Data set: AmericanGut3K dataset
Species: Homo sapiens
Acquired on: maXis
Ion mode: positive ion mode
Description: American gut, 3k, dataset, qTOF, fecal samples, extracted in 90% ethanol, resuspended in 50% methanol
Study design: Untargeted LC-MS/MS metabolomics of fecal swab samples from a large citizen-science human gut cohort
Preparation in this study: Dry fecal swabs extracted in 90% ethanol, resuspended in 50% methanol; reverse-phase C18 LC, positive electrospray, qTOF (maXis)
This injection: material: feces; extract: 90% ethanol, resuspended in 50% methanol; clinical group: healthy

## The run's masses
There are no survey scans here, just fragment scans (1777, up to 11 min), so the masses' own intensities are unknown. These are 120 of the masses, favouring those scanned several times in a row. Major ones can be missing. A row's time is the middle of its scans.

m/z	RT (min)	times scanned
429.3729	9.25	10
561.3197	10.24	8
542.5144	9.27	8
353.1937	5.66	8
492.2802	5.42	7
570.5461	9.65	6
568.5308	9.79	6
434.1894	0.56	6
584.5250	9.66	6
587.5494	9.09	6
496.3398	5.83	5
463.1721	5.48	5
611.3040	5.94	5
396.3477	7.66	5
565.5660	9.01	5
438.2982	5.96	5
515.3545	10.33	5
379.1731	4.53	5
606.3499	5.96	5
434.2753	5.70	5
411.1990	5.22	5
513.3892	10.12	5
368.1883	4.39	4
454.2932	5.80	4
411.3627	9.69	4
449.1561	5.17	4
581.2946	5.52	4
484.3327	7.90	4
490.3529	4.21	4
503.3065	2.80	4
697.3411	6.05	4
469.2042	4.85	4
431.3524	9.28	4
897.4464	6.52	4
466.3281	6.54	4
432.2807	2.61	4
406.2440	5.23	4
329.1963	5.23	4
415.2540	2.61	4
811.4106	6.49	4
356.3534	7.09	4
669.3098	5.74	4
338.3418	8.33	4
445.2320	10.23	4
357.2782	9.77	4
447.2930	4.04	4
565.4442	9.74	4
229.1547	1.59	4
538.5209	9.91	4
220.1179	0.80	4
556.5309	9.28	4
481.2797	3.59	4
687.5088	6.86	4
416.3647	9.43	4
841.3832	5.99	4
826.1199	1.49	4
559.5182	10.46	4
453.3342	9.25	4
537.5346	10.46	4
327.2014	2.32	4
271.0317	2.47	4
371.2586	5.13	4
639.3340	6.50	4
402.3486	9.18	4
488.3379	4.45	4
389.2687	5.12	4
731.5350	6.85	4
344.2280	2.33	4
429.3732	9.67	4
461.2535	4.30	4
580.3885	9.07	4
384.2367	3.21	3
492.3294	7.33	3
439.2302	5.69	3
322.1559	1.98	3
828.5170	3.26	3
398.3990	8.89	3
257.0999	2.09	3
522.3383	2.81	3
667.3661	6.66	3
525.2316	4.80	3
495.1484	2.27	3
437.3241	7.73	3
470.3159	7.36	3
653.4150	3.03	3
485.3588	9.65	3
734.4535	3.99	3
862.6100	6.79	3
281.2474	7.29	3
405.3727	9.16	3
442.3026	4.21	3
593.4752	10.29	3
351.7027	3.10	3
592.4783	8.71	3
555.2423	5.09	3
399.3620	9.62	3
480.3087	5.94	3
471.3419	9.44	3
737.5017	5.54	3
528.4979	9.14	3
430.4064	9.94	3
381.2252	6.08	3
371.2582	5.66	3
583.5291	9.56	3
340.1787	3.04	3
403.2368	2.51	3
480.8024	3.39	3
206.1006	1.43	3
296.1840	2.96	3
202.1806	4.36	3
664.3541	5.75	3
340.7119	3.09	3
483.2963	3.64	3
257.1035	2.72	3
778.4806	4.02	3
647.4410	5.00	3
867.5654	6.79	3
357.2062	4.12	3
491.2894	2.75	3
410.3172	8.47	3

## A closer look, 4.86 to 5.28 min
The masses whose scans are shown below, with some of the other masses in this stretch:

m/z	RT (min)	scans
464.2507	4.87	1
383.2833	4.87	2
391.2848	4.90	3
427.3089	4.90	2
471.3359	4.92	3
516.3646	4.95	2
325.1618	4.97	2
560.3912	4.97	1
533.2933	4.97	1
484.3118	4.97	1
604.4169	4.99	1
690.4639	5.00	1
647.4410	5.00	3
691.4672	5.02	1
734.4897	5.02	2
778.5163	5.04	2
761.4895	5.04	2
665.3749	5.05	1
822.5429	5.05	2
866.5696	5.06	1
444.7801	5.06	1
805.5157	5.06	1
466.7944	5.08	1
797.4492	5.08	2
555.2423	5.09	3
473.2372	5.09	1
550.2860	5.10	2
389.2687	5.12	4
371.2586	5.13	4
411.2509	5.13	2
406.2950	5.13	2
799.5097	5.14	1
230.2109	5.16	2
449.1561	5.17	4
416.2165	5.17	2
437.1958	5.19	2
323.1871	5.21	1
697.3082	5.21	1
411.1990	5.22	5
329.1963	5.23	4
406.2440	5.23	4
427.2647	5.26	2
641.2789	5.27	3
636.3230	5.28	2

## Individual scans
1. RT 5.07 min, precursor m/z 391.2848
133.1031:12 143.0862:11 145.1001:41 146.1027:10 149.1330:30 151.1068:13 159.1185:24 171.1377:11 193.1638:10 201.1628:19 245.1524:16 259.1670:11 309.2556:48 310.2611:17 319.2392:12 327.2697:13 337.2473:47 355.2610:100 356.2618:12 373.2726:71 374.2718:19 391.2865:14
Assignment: Ion formula C24H39O4+; adduct and structure open. Estimated probability 1.00.
Chance of each structure for C24H38O4 [M+H]+:
12-Ketolithocholic acid, CC(CCC(=O)O)C1CCC2C3CCC4CC(O)CCC4(C)C3CC(=O)C12C: 10%
3beta-Hydroxy-11-oxo-5beta-cholan-24-oic Acid, CC(CCC(=O)O)C1CCC2C3CCC4CC(O)CCC4(C)C3C(=O)CC12C: 7%
3a,7k-chenodeoxy-cholic-acid, CC(CCC(=O)O)C1CCC2C3C(=O)CC4CC(O)CCC4(C)C3CCC12C: 4%
something else: 79%
Peaks:
391.2865 C24H39O4+ (precursor)
373.2726 C24H37O3+ (H2O lost)
355.2610 C24H35O2+ (2 H2O lost)
309.2556 C23H33+
259.1670 C17H23O2+
245.1524 C16H21O2+
201.1628 C15H21+
171.1377 C10H19O2+
149.1330 C11H17+
145.1001 C11H13+
143.0862 C11H11+

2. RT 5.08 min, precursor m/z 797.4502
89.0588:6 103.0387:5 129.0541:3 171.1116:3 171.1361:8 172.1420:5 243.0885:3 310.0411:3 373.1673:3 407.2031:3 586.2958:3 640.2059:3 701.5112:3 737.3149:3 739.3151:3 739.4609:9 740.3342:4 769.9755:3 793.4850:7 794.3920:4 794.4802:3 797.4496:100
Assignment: Ion formula C36H70NaO17+; adduct and structure open. This ion alone may not settle the call.

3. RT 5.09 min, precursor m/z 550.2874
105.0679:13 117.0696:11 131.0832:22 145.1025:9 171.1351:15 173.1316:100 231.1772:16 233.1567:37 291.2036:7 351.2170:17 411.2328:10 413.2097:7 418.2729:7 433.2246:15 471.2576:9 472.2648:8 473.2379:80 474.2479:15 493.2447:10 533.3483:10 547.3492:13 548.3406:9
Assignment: Ion formula probably C25H44NO12+. A better scan would help confirm this. Estimated probability 0.83.
Peaks:
474.2479 C23H38O10+•
473.2379 C23H37O10+ (C2H7NO2 lost)
471.2576 C24H39O9+ (CH5NO3 lost)
433.2246 C17H37O12+
351.2170 C20H31O5+
173.1316 C13H17+
117.0696 C9H9+

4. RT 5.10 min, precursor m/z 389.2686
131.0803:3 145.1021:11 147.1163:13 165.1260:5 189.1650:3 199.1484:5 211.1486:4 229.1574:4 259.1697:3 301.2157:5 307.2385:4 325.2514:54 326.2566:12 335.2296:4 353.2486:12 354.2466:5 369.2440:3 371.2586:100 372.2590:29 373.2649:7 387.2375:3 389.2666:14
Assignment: Ion formula C24H37O4+; adduct and structure open. Estimated probability 1.00. Likely class: Steroids and steroid derivatives.
Peaks:
389.2666 C24H37O4+ (precursor)
371.2586 C24H35O3+ (H2O lost)
353.2486 C24H33O2+ (2 H2O lost)
325.2514 C23H33O+ (CH2O2 + H2O lost)
301.2157 C20H29O2+ (C4H8O2 lost)
229.1574 C16H21O+
211.1486 C16H19+
199.1484 C15H19+
165.1260 C11H17O+
147.1163 C11H15+

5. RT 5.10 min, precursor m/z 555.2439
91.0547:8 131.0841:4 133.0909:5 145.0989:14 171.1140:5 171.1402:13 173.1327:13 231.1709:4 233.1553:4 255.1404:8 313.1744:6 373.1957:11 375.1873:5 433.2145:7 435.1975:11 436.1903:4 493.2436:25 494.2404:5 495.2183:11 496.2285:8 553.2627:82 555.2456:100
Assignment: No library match. Formula: undetermined. Low-mass fragments fit 173.1327 C13H17+, 91.0547 C7H7+.

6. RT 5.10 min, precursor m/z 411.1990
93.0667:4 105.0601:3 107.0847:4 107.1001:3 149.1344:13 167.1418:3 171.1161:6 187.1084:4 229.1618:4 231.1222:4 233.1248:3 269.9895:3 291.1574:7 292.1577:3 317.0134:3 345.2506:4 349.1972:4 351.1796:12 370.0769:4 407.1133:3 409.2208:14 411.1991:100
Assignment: Ion formula probably C19H32NaO8+.

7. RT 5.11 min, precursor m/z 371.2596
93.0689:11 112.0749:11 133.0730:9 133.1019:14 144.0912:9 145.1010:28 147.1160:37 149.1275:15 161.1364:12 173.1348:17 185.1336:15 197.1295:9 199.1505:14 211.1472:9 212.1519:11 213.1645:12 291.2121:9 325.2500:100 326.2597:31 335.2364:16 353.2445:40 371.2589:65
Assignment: Ion formula C24H35O3+; adduct and structure open. May be an in-source fragment. Estimated probability 0.91.
Peaks:
371.2589 C24H35O3+ (precursor)
353.2445 C24H33O2+ (H2O lost)
335.2364 C24H31O+ (2 H2O lost)
326.2597 C23H34O+•
325.2500 C23H33O+ (CH2O2 lost)
213.1645 C16H21+
211.1472 C16H19+
147.1160 C11H15+
145.1010 C11H13+
133.1019 C10H13+
93.0689 C7H9+

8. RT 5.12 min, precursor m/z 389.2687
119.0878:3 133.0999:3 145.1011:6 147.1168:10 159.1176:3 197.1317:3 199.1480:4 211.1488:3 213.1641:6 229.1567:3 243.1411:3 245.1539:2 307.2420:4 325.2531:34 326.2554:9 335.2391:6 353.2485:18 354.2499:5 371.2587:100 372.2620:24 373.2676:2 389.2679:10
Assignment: Ion formula C24H37O4+; adduct and structure open. Estimated probability 1.00.
Peaks:
389.2679 C24H37O4+ (precursor)
371.2587 C24H35O3+ (H2O lost)
353.2485 C24H33O2+ (2 H2O lost)
325.2531 C23H33O+ (CH2O2 + H2O lost)
307.2420 C23H31+
213.1641 C16H21+
199.1480 C15H19+
147.1168 C11H15+
145.1011 C11H13+

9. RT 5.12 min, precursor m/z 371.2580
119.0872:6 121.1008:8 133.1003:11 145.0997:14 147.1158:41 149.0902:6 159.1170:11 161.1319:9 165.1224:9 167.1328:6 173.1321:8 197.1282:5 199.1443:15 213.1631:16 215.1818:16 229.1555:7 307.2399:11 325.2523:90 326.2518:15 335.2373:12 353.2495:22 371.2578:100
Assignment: Ion formula C24H35O3+; adduct and structure open. Estimated probability 1.00. Likely class: Steroids and steroid derivatives. May be an in-source fragment.
Peaks:
371.2578 C24H35O3+ (precursor)
335.2373 C24H31O+ (2 H2O lost)
325.2523 C23H33O+ (CH2O2 lost)
307.2399 C23H31+ (CH2O2 + H2O lost)
213.1631 C16H21+
173.1321 C13H17+
161.1319 C12H17+
159.1170 C12H15+
147.1158 C11H15+
133.1003 C10H13+
121.1008 C9H13+

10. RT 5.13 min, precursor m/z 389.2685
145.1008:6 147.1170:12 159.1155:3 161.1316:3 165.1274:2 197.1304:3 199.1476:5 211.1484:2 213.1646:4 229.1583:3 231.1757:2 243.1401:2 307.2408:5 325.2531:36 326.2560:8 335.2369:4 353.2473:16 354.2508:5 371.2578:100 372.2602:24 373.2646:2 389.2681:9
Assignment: Ion formula C24H37O4+; adduct and structure open. Estimated probability 1.00.
Peaks:
389.2681 C24H37O4+ (precursor)
371.2578 C24H35O3+ (H2O lost)
353.2473 C24H33O2+ (2 H2O lost)
325.2531 C23H33O+ (CH2O2 + H2O lost)
307.2408 C23H31+
213.1646 C16H21+
199.1476 C15H19+
147.1170 C11H15+
145.1008 C11H13+

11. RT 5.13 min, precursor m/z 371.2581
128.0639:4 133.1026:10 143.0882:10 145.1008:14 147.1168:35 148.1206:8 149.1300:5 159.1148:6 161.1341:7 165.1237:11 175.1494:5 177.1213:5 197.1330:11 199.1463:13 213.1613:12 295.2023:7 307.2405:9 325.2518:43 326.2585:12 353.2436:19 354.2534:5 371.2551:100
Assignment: Ion formula C24H35O3+; adduct and structure open. A better scan would help confirm this. Estimated probability 0.97.
Peaks:
371.2551 C24H35O3+ (precursor)
354.2534 C24H34O2+•
326.2585 C23H34O+•
325.2518 C23H33O+ (CH2O2 lost)
307.2405 C23H31+ (CH2O2 + H2O lost)
197.1330 C15H17+
147.1168 C11H15+
145.1008 C11H13+

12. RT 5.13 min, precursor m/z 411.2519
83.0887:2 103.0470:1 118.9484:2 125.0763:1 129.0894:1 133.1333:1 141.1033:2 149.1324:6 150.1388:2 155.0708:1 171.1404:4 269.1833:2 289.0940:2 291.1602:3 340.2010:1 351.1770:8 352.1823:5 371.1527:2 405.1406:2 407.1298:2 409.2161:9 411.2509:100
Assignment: Ion formula probably C24H36NaO4+. A better scan would help confirm this.

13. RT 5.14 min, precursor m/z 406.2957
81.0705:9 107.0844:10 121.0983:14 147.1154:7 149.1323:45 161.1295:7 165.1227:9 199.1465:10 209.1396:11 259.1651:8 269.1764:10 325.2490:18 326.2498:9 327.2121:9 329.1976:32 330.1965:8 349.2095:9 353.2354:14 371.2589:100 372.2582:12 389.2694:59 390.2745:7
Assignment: C24H40NO4+; most likely C24H36O4 as [M+NH4]+. No structure assigned. Estimated probability 0.93. Likely class: Steroids and steroid derivatives.
Chance of each structure for C24H36O4 [M+NH4]+:
3,12-Diketocholanic acid, CC(CCC(=O)O)C1CCC2C3CCC4CC(=O)CCC4(C)C3CC(=O)C12C: 40%
3,7-Diketocholanic acid, CC(CCC(=O)O)C1CCC2C3C(=O)CC4CC(=O)CCC4(C)C3CCC12C: 3%
something else: 57%
Peaks:
389.2694 C24H37O4+ (NH3 lost)
371.2589 C24H35O3+ (H2O + NH3 lost)
209.1396 C12H19NO2+•
199.1465 C15H19+
149.1323 C11H17+
107.0844 C8H11+
81.0705 C6H9+

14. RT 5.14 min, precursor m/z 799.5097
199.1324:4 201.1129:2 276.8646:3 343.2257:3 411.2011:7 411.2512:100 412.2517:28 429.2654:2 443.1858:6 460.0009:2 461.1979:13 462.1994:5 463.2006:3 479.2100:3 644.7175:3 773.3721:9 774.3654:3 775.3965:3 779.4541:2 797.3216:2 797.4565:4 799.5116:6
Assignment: Comes out with scan 13, and the two masses fit one molecule, C24H36O4, as [M+NH4]+ there and [2M+Na]+ here. That would make the ion C48H72NaO8+.
Peaks:
799.5116 C48H72NaO8+ (precursor)
461.1979 C28H29O6+
411.2011 C21H31O8+
199.1324 C11H19O3+

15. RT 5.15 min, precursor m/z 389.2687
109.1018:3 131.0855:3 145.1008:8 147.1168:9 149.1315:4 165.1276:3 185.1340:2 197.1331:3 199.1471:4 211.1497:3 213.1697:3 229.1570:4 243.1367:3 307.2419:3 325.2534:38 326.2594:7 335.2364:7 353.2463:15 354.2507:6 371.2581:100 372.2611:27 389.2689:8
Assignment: Appears at about the same time as scan 13, and the two masses fit one molecule, C24H36O4, as [M+NH4]+ there and [M+H]+ here. That would make the ion C24H37O4+.
Peaks:
389.2689 C24H37O4+ (precursor)
371.2581 C24H35O3+ (H2O lost)
353.2463 C24H33O2+ (2 H2O lost)
335.2364 C24H31O+ (3 H2O lost)
325.2534 C23H33O+ (CH2O2 + H2O lost)
149.1315 C11H17+
147.1168 C11H15+
145.1008 C11H13+

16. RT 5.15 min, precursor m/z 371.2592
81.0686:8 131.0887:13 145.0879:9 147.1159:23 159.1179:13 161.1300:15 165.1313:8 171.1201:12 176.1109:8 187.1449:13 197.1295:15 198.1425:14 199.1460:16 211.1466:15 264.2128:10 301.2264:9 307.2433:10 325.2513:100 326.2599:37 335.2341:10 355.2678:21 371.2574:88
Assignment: Comes out with scan 13, and the two masses fit one molecule, C24H36O4, as [M+NH4]+ there and [M+H-H2O]+ here. So this ion is probably C24H35O3+.
Peaks:
371.2574 C24H35O3+ (precursor)
335.2341 C24H31O+ (2 H2O lost)
326.2599 C23H34O+•
325.2513 C23H33O+ (CH2O2 lost)
307.2433 C23H31+ (CH2O2 + H2O lost)
211.1466 C16H19+
147.1159 C11H15+

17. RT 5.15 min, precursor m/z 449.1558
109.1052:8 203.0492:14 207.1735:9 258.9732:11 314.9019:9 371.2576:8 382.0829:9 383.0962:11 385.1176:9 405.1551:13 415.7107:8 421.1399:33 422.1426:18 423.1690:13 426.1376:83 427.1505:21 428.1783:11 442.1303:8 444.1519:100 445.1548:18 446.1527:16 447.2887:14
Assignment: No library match. Formula: undetermined. Mass differences fit HCN to 422.1426.

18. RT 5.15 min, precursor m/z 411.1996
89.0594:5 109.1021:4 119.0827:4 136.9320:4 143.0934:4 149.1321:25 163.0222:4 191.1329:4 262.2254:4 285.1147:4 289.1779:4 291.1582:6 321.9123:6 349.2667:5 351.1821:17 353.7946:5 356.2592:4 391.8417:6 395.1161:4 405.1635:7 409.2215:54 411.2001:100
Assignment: Ion formula C19H32NaO8+; adduct and structure open. A better scan would help confirm this.

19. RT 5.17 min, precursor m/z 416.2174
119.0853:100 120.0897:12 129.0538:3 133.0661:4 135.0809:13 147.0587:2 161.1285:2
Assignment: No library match. Formula: undetermined. Low-mass fragments fit 135.0809 C9H11O+, 119.0853 C9H11+.

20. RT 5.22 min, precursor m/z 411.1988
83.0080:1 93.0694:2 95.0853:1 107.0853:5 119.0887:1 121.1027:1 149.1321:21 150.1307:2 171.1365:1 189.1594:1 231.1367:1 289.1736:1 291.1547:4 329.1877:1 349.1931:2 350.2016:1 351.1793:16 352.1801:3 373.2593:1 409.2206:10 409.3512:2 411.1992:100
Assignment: C19H32NaO8+; most likely C19H32O8 as [M+Na]+. No structure assigned. Estimated probability 0.97.
Peaks:
411.1992 C19H32NaO8+ (precursor)
291.1547 C15H24NaO4+
149.1321 C11H17+
107.0853 C8H11+
95.0853 C7H11+
93.0694 C7H9+

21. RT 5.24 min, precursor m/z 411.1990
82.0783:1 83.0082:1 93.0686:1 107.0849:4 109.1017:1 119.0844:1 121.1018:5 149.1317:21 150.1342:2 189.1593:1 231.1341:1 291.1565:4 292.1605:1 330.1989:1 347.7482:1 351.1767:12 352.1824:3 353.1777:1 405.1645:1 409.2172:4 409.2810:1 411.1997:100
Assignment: C19H32NaO8+; most likely C19H32O8 as [M+Na]+. No structure assigned. Estimated probability 0.97. Likely class: Carboxylic acids and derivatives.
Peaks:
411.1997 C19H32NaO8+ (precursor)
351.1767 C17H28NaO6+ (C2H4O2 lost)
291.1565 C15H24NaO4+
149.1317 C11H17+
121.1018 C9H13+
109.1017 C8H13+
107.0849 C8H11+

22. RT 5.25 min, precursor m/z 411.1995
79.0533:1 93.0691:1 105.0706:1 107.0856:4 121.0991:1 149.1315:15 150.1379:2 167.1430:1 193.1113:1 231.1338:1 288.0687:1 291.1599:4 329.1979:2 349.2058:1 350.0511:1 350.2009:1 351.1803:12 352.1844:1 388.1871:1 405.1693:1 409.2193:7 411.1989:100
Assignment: C19H32NaO8+; most likely C19H32O8 as [M+Na]+. No structure assigned. Estimated probability 0.98.
Peaks:
411.1989 C19H32NaO8+ (precursor)
351.1803 C19H27O6+
291.1599 C17H23O4+
231.1338 C13H20NaO2+
167.1430 C11H19O+
149.1315 C11H17+
107.0856 C8H11+
105.0706 C8H9+
93.0691 C7H9+
79.0533 C6H7+

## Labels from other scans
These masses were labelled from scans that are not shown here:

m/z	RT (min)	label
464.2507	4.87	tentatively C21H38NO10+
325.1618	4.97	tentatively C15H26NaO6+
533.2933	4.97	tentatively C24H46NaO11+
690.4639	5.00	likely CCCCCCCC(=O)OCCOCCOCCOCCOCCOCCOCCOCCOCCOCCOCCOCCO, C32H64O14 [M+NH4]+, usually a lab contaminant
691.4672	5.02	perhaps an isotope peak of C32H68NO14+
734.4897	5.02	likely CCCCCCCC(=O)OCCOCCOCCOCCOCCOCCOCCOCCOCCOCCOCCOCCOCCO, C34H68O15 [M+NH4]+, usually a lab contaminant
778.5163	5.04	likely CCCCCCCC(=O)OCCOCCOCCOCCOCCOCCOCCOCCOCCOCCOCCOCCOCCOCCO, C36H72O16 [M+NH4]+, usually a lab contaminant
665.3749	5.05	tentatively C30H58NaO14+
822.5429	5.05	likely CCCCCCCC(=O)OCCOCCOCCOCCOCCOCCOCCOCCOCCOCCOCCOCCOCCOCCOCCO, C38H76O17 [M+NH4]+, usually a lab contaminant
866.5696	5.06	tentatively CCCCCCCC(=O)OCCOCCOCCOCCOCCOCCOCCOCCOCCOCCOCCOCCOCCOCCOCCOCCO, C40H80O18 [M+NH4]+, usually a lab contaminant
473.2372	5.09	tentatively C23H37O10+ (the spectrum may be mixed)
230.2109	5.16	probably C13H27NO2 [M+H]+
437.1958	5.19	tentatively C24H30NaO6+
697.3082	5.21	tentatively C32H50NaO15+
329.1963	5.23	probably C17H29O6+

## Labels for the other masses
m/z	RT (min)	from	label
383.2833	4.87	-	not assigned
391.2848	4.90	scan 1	C24H39O4+
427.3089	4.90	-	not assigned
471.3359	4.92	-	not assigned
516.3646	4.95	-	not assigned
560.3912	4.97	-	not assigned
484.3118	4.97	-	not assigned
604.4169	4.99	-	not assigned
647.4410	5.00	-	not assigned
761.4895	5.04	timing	probably [M+H]+ of the molecule that gives 778.5163 (C36H72O16), usually a lab contaminant
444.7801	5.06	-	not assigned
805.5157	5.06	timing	probably [M+H]+ of the molecule that gives 822.5429 (C38H76O17), usually a lab contaminant
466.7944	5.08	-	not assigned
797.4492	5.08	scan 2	probably C36H70NaO17+
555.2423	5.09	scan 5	not assigned
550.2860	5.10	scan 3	tentatively C25H44NO12+
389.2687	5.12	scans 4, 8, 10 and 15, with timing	probably [M+H]+ of the molecule that gives 406.2950 (C24H36O4)
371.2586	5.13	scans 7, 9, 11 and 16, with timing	probably [M+H-H2O]+ of the molecule that gives 406.2950 (C24H36O4)
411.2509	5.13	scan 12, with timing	probably [M+Na]+ of the molecule that gives 406.2950 (C24H36O4)
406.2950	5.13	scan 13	probably C24H36O4 [M+NH4]+
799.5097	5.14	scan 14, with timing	probably [2M+Na]+ of the molecule that gives 406.2950 (C24H36O4)
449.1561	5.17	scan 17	not assigned
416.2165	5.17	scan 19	not assigned
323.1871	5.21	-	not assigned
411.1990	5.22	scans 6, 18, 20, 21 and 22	probably C19H32O8 [M+Na]+
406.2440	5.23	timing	probably [M+NH4]+ of the molecule that gives 411.1990 (C19H32O8)
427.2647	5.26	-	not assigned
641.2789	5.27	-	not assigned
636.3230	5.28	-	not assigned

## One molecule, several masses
- At 5.04 min, 2 masses probably come from one molecule, likely CCCCCCCC(=O)OCCOCCOCCOCCOCCOCCOCCOCCOCCOCCOCCOCCOCCOCCO (C36H72O16), usually a lab contaminant: 778.5163 [M+NH4]+ and 761.4895 [M+H]+.
- At 5.05 min, 2 masses probably come from one molecule, likely CCCCCCCC(=O)OCCOCCOCCOCCOCCOCCOCCOCCOCCOCCOCCOCCOCCOCCOCCO (C38H76O17), usually a lab contaminant: 822.5429 [M+NH4]+ and 805.5157 [M+H]+.
- At 5.13 min, 5 masses probably come from one molecule, C24H36O4: 406.2950 [M+NH4]+, 389.2687 [M+H]+, 411.2509 [M+Na]+, 371.2586 [M+H-H2O]+ and 799.5097 [2M+Na]+.
- At 5.22 min, 2 masses probably come from one molecule, C19H32O8: 411.1990 [M+Na]+ and 406.2440 [M+NH4]+.